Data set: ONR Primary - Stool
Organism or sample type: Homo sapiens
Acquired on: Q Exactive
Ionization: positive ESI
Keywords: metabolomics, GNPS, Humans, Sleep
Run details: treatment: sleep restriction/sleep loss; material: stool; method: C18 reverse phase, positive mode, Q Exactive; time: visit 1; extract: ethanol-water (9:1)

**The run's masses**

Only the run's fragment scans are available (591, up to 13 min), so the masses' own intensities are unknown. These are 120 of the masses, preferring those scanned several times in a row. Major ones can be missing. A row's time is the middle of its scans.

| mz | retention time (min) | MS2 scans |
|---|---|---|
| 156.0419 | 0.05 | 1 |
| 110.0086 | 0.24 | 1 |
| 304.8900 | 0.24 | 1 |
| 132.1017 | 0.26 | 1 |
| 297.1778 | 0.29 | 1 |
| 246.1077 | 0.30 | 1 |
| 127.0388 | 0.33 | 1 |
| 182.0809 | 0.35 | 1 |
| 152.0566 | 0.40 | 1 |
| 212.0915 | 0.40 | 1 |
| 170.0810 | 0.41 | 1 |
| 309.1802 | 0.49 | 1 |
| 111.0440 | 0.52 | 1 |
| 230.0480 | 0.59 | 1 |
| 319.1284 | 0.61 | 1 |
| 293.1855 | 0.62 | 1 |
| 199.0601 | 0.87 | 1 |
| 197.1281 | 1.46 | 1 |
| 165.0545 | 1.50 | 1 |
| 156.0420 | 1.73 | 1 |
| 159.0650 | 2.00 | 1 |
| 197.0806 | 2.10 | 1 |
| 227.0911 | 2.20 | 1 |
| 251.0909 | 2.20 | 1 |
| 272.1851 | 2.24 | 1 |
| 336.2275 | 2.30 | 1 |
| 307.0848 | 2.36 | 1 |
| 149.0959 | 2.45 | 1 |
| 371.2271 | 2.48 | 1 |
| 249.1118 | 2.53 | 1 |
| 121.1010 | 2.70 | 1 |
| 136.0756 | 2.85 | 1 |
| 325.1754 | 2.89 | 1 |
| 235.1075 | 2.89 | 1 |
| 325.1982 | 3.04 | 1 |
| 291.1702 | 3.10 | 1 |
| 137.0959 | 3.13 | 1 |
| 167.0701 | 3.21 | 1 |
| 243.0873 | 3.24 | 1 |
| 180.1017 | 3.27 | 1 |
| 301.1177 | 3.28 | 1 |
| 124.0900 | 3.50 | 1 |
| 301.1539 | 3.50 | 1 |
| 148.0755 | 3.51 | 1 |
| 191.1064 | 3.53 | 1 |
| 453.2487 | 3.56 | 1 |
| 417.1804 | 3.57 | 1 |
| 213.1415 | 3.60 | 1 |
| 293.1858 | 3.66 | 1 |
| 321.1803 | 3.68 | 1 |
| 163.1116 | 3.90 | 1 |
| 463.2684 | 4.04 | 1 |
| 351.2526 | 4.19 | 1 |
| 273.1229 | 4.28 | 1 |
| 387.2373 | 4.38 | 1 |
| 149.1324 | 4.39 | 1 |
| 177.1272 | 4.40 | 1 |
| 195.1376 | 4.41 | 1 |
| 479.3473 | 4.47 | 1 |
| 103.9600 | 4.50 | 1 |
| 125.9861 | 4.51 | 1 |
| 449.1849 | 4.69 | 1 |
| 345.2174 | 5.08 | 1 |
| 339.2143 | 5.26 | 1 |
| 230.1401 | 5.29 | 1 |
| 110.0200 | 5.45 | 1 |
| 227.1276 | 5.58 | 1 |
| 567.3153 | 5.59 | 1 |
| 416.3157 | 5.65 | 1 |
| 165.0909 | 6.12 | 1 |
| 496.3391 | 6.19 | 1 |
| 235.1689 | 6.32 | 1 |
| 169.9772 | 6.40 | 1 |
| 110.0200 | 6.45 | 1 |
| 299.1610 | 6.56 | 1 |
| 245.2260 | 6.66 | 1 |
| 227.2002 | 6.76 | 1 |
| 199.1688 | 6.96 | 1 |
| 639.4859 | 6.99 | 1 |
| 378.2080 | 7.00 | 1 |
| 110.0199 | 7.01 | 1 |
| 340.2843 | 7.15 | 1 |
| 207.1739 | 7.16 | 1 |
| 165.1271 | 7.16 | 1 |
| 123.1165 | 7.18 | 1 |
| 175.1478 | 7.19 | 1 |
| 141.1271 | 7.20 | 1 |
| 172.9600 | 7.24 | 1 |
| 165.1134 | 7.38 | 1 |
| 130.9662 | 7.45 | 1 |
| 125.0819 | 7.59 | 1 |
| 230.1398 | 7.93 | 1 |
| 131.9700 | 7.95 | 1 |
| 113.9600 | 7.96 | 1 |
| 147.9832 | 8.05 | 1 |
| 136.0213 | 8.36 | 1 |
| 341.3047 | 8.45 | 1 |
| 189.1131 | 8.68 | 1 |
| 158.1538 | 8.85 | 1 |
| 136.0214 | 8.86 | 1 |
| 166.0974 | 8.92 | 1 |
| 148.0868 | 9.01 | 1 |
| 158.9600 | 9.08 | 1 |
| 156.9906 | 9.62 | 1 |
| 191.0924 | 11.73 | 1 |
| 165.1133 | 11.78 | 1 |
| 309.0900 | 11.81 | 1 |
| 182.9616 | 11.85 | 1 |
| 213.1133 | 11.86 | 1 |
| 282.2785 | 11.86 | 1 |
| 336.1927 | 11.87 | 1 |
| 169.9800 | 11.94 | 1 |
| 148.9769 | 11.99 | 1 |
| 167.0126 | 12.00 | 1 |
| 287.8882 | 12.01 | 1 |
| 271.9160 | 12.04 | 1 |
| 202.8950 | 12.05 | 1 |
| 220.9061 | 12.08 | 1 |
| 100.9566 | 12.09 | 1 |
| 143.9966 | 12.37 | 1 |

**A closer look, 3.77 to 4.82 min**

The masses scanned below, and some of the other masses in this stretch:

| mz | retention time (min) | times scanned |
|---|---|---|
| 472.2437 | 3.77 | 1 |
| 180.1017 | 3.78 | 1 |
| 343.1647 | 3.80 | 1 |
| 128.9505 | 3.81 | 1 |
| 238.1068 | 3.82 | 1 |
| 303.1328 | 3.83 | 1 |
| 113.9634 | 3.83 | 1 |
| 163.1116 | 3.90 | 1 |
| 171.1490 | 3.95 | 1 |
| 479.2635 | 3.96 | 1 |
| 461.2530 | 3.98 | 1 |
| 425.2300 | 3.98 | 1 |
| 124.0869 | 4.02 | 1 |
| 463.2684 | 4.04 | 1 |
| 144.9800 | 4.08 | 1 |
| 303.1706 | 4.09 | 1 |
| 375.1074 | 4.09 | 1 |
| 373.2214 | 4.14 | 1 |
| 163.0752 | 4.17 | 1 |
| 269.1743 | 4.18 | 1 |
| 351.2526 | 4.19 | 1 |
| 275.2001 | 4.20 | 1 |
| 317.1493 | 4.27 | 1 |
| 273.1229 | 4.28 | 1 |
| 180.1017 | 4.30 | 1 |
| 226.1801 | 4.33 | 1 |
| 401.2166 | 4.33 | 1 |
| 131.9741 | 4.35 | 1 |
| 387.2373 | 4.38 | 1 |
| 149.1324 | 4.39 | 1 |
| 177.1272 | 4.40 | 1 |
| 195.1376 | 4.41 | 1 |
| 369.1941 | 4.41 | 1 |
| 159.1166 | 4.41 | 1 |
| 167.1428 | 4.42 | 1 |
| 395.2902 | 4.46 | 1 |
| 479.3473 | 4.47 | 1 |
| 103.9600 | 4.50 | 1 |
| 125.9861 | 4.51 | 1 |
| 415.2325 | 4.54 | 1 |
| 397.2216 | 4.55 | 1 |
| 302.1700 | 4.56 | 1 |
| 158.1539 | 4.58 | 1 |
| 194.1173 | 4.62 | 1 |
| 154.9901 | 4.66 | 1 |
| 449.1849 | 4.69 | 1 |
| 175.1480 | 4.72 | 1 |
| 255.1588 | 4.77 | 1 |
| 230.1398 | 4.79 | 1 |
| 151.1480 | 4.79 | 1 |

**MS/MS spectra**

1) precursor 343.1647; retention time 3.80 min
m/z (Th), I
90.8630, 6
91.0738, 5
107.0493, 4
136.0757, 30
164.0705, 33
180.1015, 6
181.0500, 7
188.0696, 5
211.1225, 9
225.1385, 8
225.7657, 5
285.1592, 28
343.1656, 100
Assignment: Ion C19H23N2O4+, likely [M+H]+ of C19H22N2O4; structure open. (p = 0.81).
Peaks: 107.0493 C7H7O+; 136.0757 C8H10NO+; 164.0705 C9H10NO2+; 180.1015 C10H14NO2+; 181.0500 C9H9O4+; 188.0696 C11H10NO2+; 211.1225 C14H15N2+; 225.1385 C15H17N2+; 285.1592 C17H21N2O2+ (C2H2O2 lost); 343.1656 C19H23N2O4+ precursor

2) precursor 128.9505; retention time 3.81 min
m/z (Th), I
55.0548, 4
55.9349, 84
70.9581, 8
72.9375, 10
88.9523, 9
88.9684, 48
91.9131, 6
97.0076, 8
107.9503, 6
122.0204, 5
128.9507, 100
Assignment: Likely inorganic or metal-containing ion. (p = 0.80)

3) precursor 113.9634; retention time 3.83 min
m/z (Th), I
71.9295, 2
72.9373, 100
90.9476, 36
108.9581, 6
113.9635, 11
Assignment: Reads as iron adduct ion (FeC2H4NO+). (p = 0.97)

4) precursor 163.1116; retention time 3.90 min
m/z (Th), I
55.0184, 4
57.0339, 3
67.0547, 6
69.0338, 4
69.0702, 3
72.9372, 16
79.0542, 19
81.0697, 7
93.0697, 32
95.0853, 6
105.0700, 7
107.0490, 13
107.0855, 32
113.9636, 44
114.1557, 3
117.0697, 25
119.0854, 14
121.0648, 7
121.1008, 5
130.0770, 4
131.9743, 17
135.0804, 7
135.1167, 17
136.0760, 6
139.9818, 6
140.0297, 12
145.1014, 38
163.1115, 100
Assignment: The ion is C11H15O+. (p = 1.00).
Peaks: 55.0184 C3H3O+; 57.0339 C3H5O+; 67.0547 C5H7+ (C6H8O lost); 69.0338 C4H5O+ (C7H10 lost); 69.0702 C5H9+ (C6H6O lost); 79.0542 C6H7+ (C5H8O lost); 81.0697 C6H9+ (C5H6O lost); 93.0697 C7H9+ (C4H6O lost); 95.0853 C7H11+ (C4H4O lost); 105.0700 C8H9+ (C3H6O lost); 107.0490 C7H7O+ (C4H8 lost); 107.0855 C8H11+ (C3H4O lost); 117.0697 C9H9+ (C2H6O lost); 119.0854 C9H11+ (C2H4O lost); 121.0648 C8H9O+ (C3H6 lost); 121.1008 C9H13+ (C2H2O lost); 135.0804 C9H11O+ (C2H4 lost); 135.1167 C10H15+ (CO lost); 145.1014 C11H13+ (H2O lost); 163.1115 C11H15O+ precursor

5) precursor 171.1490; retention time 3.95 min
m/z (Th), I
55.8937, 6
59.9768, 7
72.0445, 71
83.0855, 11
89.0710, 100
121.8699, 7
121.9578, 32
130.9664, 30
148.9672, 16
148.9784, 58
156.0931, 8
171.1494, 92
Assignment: Ion C9H19N2O+, likely [M+H]+ of C9H18N2O; structure open. (p = 0.87).
Peaks: 72.0445 C3H6NO+ (C6H13N lost); 83.0855 C6H11+ (C3H8N2O lost); 89.0710 C3H9N2O+ (C6H10 lost); 171.1494 C9H19N2O+ precursor
Chance of each structure for C9H18N2O [M+H]+: 3-Cyclohexyl-1,1-dimethylurea, CN(C)C(=O)NC1CCCCC1 (0.24); something else (0.76)

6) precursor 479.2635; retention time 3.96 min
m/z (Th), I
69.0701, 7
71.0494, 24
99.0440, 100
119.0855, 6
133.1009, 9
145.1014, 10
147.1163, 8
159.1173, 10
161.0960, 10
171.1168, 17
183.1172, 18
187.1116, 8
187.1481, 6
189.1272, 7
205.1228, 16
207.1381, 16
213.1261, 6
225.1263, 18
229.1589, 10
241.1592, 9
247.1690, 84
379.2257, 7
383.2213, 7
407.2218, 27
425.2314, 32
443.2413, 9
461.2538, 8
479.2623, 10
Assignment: Ion C26H39O8+, likely [M+H]+ of C26H38O8; structure open. (p = 0.81).
Peaks: 69.0701 C5H9+; 71.0494 C4H7O+; 99.0440 C5H7O2+; 119.0855 C9H11+; 133.1009 C10H13+; 145.1014 C11H13+; 147.1163 C11H15+; 159.1173 C12H15+; 161.0960 C11H13O+; 171.1168 C13H15+; 183.1172 C14H15+; 187.1116 C13H15O+; 187.1481 C14H19+; 189.1272 C13H17O+; 205.1228 C13H17O2+; 207.1381 C13H19O2+; 225.1263 C16H17O+; 229.1589 C16H21O+; 241.1592 C17H21O+; 247.1690 C16H23O2+; 379.2257 C25H31O3+; 383.2213 C24H31O4+; 407.2218 C26H31O4+; 425.2314 C26H33O5+ (3 H2O lost); 443.2413 C26H35O6+ (2 H2O lost); 461.2538 C26H37O7+ (H2O lost); 479.2623 C26H39O8+ precursor

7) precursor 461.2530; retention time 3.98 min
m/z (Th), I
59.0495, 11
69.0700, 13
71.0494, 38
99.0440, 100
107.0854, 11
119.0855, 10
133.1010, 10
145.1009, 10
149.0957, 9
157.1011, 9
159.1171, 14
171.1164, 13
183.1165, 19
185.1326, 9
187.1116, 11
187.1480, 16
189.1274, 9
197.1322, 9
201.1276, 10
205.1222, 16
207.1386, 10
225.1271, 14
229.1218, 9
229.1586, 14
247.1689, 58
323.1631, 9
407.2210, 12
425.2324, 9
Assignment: Appears at about the same time as scan 6, and the two masses fit one molecule, C26H38O8, as [M+H]+ there and [M+H-H2O]+ here. So this ion is probably C26H37O7+.
Peaks: 59.0495 C3H7O+; 69.0700 C5H9+; 71.0494 C4H7O+; 99.0440 C5H7O2+; 107.0854 C8H11+; 119.0855 C9H11+; 133.1010 C10H13+; 145.1009 C11H13+; 149.0957 C10H13O+; 157.1011 C12H13+; 159.1171 C12H15+; 171.1164 C13H15+; 183.1165 C14H15+; 185.1326 C14H17+; 187.1116 C13H15O+; 187.1480 C14H19+; 189.1274 C13H17O+; 197.1322 C15H17+; 201.1276 C14H17O+; 205.1222 C13H17O2+; 207.1386 C13H19O2+; 225.1271 C16H17O+; 229.1218 C15H17O2+; 229.1586 C16H21O+; 247.1689 C16H23O2+; 407.2210 C26H31O4+ (3 H2O lost); 425.2324 C26H33O5+ (2 H2O lost)

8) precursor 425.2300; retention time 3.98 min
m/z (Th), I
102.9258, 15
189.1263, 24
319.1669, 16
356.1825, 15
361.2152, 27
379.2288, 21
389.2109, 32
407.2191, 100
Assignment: Precursor loses H2O to 407.2191, CH2O2 + H2O to 361.2152.

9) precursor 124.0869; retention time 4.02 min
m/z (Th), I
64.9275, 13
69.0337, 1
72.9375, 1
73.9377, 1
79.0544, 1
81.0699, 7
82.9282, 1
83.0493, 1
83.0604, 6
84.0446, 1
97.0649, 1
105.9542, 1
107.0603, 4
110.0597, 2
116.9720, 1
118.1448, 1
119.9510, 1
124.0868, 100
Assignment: The ion is C6H10N3+. This scan alone may not settle the call.

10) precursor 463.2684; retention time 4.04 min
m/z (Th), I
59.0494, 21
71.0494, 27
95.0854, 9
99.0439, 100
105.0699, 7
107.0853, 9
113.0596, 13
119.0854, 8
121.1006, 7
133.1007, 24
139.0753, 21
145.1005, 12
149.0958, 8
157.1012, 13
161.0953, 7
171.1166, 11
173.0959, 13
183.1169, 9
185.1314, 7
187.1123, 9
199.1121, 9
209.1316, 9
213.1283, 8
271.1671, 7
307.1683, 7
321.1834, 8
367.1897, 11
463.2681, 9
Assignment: The ion is C26H39O7+. (p = 1.00).
Peaks: 59.0494 C3H7O+; 71.0494 C4H7O+; 95.0854 C7H11+; 99.0439 C5H7O2+; 105.0699 C8H9+; 107.0853 C8H11+; 113.0596 C6H9O2+; 119.0854 C9H11+; 121.1006 C9H13+; 133.1007 C10H13+; 139.0753 C8H11O2+; 145.1005 C11H13+; 149.0958 C10H13O+; 157.1012 C12H13+; 161.0953 C11H13O+; 171.1166 C13H15+; 173.0959 C12H13O+; 183.1169 C14H15+; 185.1314 C14H17+; 187.1123 C13H15O+; 199.1121 C14H15O+; 209.1316 C16H17+; 367.1897 C23H27O4+; 463.2681 C26H39O7+ precursor

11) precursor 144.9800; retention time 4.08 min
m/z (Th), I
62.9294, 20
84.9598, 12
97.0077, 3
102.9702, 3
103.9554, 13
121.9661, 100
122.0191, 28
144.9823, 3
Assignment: Likely inorganic or metal-containing ion. (p = 0.80)

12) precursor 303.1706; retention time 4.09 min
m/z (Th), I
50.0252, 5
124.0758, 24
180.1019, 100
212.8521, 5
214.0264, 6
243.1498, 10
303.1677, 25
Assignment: Ion C17H23N2O3+, likely [M+H]+ of C17H22N2O3; structure open. (p = 0.88). Class: Tetrapyrroles and derivatives.
Peaks: 124.0758 C7H10NO+; 180.1019 C10H14NO2+; 243.1498 C15H19N2O+ (C2H4O2 lost); 303.1677 C17H23N2O3+ precursor
Chance of each structure for C17H22N2O3 [M+H]+: CCC1=C(C)C(=O)NC1=Cc1[nH]c(C)c(CCC(=O)O)c1C (0.17); CCC1=C(C)C(=O)NC1=Cc1[nH]c(C)c(CC(=O)OC)c1C (0.04); C=CC1=C(C)C(Cc2[nH]cc(CCC(=O)OC)c2C)NC1=O (0.04); something else (0.75)

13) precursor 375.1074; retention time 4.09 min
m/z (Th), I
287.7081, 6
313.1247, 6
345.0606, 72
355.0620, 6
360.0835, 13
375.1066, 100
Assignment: Ion C19H19O8+, likely [M+H]+ of C19H18O8; structure open. (p = 0.71).
Peaks: 345.0606 C17H13O8+ (C2H6 lost); 360.0835 C18H16O8+•; 375.1066 C19H19O8+ precursor

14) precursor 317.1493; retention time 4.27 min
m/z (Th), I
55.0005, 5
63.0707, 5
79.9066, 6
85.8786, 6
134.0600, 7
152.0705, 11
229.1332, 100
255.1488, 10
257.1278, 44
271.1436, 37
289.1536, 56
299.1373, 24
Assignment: Ion C17H21N2O4+, likely [M+H]+ of C17H20N2O4; structure open. (p = 0.85). Class: Tetrapyrroles and derivatives.
Peaks: 134.0600 C8H8NO+; 152.0705 C8H10NO2+; 229.1332 C14H17N2O+ (C3H4O3 lost); 255.1488 C16H19N2O+ (CH2O3 lost); 257.1278 C15H17N2O2+ (C2H4O2 lost); 271.1436 C16H19N2O2+ (CH2O2 lost); 289.1536 C16H21N2O3+ (CO lost)
Chance of each structure for C17H20N2O4 [M+H]+: CCC1=C(C)C(=O)NC1=Cc1[nH]c(C=O)c(CCC(=O)O)c1C (in silico) (0.11); CCC1=C(C)C(=Cc2[nH]c(C=O)c(CCC(=O)O)c2C)NC1=O (in silico) (0.05); something else (0.84)

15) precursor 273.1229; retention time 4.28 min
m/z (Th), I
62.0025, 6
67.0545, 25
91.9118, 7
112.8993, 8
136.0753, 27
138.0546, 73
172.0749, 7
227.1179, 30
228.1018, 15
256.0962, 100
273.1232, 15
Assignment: Ion C15H17N2O3+, likely [M+H]+ of C15H16N2O3; structure open. (p = 0.85).
Peaks: 62.0025 C4N+; 67.0545 C5H7+; 136.0753 C8H10NO+; 138.0546 C7H8NO2+; 172.0749 C11H10NO+; 227.1179 C14H15N2O+ (CH2O2 lost); 228.1018 C14H14NO2+ (CH3NO lost); 256.0962 C15H14NO3+ (NH3 lost); 273.1232 C15H17N2O3+ precursor

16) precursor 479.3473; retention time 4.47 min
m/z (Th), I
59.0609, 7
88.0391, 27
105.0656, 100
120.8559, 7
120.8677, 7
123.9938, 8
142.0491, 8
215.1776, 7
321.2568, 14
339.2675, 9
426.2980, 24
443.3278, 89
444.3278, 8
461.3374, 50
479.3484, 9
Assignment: Ion C27H47N2O5+, likely [M+H]+ of C27H46N2O5; structure open. (p = 0.79). Class: Steroids and steroid derivatives.
Peaks: 59.0609 C2H7N2+; 88.0391 C3H6NO2+; 105.0656 C3H9N2O2+; 142.0491 C6H8NO3+; 321.2568 C24H33+; 339.2675 C24H35O+; 461.3374 C27H45N2O4+ (H2O lost); 479.3484 C27H47N2O5+ precursor

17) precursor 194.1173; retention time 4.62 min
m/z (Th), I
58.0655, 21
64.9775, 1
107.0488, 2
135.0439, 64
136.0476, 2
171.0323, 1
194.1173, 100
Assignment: Ion C11H16NO2+, likely [M]+ of C11H16NO2; structure open. (p = 0.88).
Peaks: 58.0655 C3H8N+; 135.0439 C8H7O2+ (C3H9N lost); 194.1173 C11H16NO2+ precursor
Chance of each structure for C11H16NO2 [M]+: (4-carboxyphenyl)methyl-trimethylazanium, C[N+](C)(C)Cc1ccc(C(=O)O)cc1 (0.54); (3-carboxyphenyl)methyl-trimethylazanium, C[N+](C)(C)Cc1cccc(C(=O)O)c1 (0.06); something else (0.40)

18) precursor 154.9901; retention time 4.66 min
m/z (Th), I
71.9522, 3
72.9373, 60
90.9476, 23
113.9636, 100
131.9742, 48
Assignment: Likely inorganic or metal-containing ion. (p = 0.80)

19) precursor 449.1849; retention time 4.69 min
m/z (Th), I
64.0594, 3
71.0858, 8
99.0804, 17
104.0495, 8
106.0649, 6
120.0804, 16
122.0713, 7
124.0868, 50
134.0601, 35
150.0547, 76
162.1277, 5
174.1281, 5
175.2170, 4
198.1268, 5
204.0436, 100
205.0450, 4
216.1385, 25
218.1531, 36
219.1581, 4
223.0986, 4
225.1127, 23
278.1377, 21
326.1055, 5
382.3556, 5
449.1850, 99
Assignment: Ion C21H29N4O5S+, likely [M+H]+ of C21H28N4O5S; structure open. (p = 0.81).
Peaks: 71.0858 C5H11+; 99.0804 C6H11O+; 104.0495 C7H6N+; 106.0649 C7H8N+; 120.0804 C8H10N+; 122.0713 C6H8N3+; 124.0868 C6H10N3+; 134.0601 C8H8NO+; 150.0547 C8H8NO2+; 162.1277 C11H16N+; 174.1281 C12H16N+; 198.1268 C14H16N+; 216.1385 C14H18NO+; 218.1531 C14H20NO+; 278.1377 C15H20NO4+; 326.1055 C15H20NO5S+; 449.1850 C21H29N4O5S+ precursor
Chance of each structure for C21H28N4O5S [M+H]+: CCCCCC(=O)CC(Nc1ccc(S(=O)(=O)Nc2nc(C)cc(C)n2)cc1)C(=O)O (in silico) (0.11); something else (0.89)

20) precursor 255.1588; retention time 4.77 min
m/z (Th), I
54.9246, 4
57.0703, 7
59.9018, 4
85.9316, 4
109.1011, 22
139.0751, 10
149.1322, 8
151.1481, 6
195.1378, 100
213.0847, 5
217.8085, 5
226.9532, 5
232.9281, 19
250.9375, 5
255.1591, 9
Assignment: Ion C14H23O4+, likely [M+H]+ of C14H22O4; structure open. (p = 0.87).
Peaks: 57.0703 C4H9+; 109.1011 C8H13+; 139.0751 C8H11O2+; 149.1322 C11H17+; 151.1481 C11H19+; 195.1378 C12H19O2+ (C2H4O2 lost); 255.1591 C14H23O4+ precursor

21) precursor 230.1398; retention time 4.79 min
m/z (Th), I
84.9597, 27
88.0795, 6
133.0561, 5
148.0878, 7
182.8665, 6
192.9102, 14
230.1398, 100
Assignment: Tentative composition C12H16N5+. This scan alone may not settle the call.

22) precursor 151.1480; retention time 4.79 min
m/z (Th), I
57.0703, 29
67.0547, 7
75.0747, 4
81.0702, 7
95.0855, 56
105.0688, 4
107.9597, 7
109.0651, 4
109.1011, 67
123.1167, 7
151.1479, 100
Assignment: The ion is C11H19+. (p = 1.00).
Peaks: 57.0703 C4H9+ (C7H10 lost); 67.0547 C5H7+ (C6H12 lost); 81.0702 C6H9+ (C5H10 lost); 95.0855 C7H11+ (C4H8 lost); 109.1011 C8H13+ (C3H6 lost); 123.1167 C9H15+ (C2H4 lost); 151.1479 C11H19+ precursor

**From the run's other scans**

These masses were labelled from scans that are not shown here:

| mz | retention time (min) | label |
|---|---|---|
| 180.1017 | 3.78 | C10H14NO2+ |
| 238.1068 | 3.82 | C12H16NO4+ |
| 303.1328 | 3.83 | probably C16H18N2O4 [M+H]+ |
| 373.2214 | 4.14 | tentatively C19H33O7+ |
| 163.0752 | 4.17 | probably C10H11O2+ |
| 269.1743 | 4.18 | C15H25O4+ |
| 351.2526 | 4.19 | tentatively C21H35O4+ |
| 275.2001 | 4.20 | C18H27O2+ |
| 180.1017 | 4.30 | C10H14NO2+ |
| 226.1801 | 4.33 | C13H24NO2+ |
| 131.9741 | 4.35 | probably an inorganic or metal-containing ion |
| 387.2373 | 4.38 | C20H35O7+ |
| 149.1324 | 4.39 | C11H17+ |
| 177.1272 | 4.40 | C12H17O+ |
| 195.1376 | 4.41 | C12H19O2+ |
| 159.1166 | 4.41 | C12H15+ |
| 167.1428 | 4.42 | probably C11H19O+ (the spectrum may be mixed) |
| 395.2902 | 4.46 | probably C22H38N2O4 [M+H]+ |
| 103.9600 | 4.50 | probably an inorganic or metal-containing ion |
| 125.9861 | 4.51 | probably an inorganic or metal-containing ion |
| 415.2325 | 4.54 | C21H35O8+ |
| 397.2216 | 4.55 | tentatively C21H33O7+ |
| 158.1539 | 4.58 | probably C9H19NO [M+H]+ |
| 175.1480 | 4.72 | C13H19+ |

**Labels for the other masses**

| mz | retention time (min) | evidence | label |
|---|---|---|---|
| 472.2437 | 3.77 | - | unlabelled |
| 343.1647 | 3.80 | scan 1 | probably C19H22N2O4 [M+H]+ |
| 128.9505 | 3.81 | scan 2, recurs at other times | probably an inorganic or metal-containing ion (perhaps background, or a peak's tail) |
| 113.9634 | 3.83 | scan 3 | probably an iron adduct ion |
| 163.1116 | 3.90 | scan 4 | C11H15O+ |
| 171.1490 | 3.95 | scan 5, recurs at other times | probably C9H18N2O [M+H]+ (perhaps background, or a peak's tail) |
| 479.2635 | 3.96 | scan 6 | probably C26H38O8 [M+H]+ |
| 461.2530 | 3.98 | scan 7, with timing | probably [M+H-H2O]+ of the molecule that gives 479.2635 (C26H38O8) |
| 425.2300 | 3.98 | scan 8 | unlabelled |
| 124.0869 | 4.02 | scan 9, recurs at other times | probably C6H10N3+ (perhaps background, or a peak's tail) |
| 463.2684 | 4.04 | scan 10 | C26H39O7+ |
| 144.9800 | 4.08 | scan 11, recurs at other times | probably an inorganic or metal-containing ion (perhaps background, or a peak's tail) |
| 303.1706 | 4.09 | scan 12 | probably C17H22N2O3 [M+H]+ |
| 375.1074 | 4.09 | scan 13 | probably C19H18O8 [M+H]+ |
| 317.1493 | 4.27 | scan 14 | probably C17H20N2O4 [M+H]+ |
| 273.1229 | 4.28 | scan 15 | probably C15H16N2O3 [M+H]+ |
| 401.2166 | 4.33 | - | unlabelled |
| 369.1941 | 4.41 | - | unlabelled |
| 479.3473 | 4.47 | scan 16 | probably C27H46N2O5 [M+H]+ |
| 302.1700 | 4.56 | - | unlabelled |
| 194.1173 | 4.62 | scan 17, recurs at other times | probably C11H16NO2 [M]+ (perhaps background, or a peak's tail) |
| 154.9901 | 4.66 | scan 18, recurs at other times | probably an inorganic or metal-containing ion (perhaps background, or a peak's tail) |
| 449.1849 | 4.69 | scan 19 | probably C21H28N4O5S [M+H]+ |
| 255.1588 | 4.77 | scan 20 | probably C14H22O4 [M+H]+ |
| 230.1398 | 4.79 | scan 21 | tentatively C12H16N5+ |
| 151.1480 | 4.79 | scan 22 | C11H19+ |

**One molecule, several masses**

- At 3.96 min, 2 masses probably come from one molecule, C26H38O8: 479.2635 [M+H]+ and 461.2530 [M+H-H2O]+.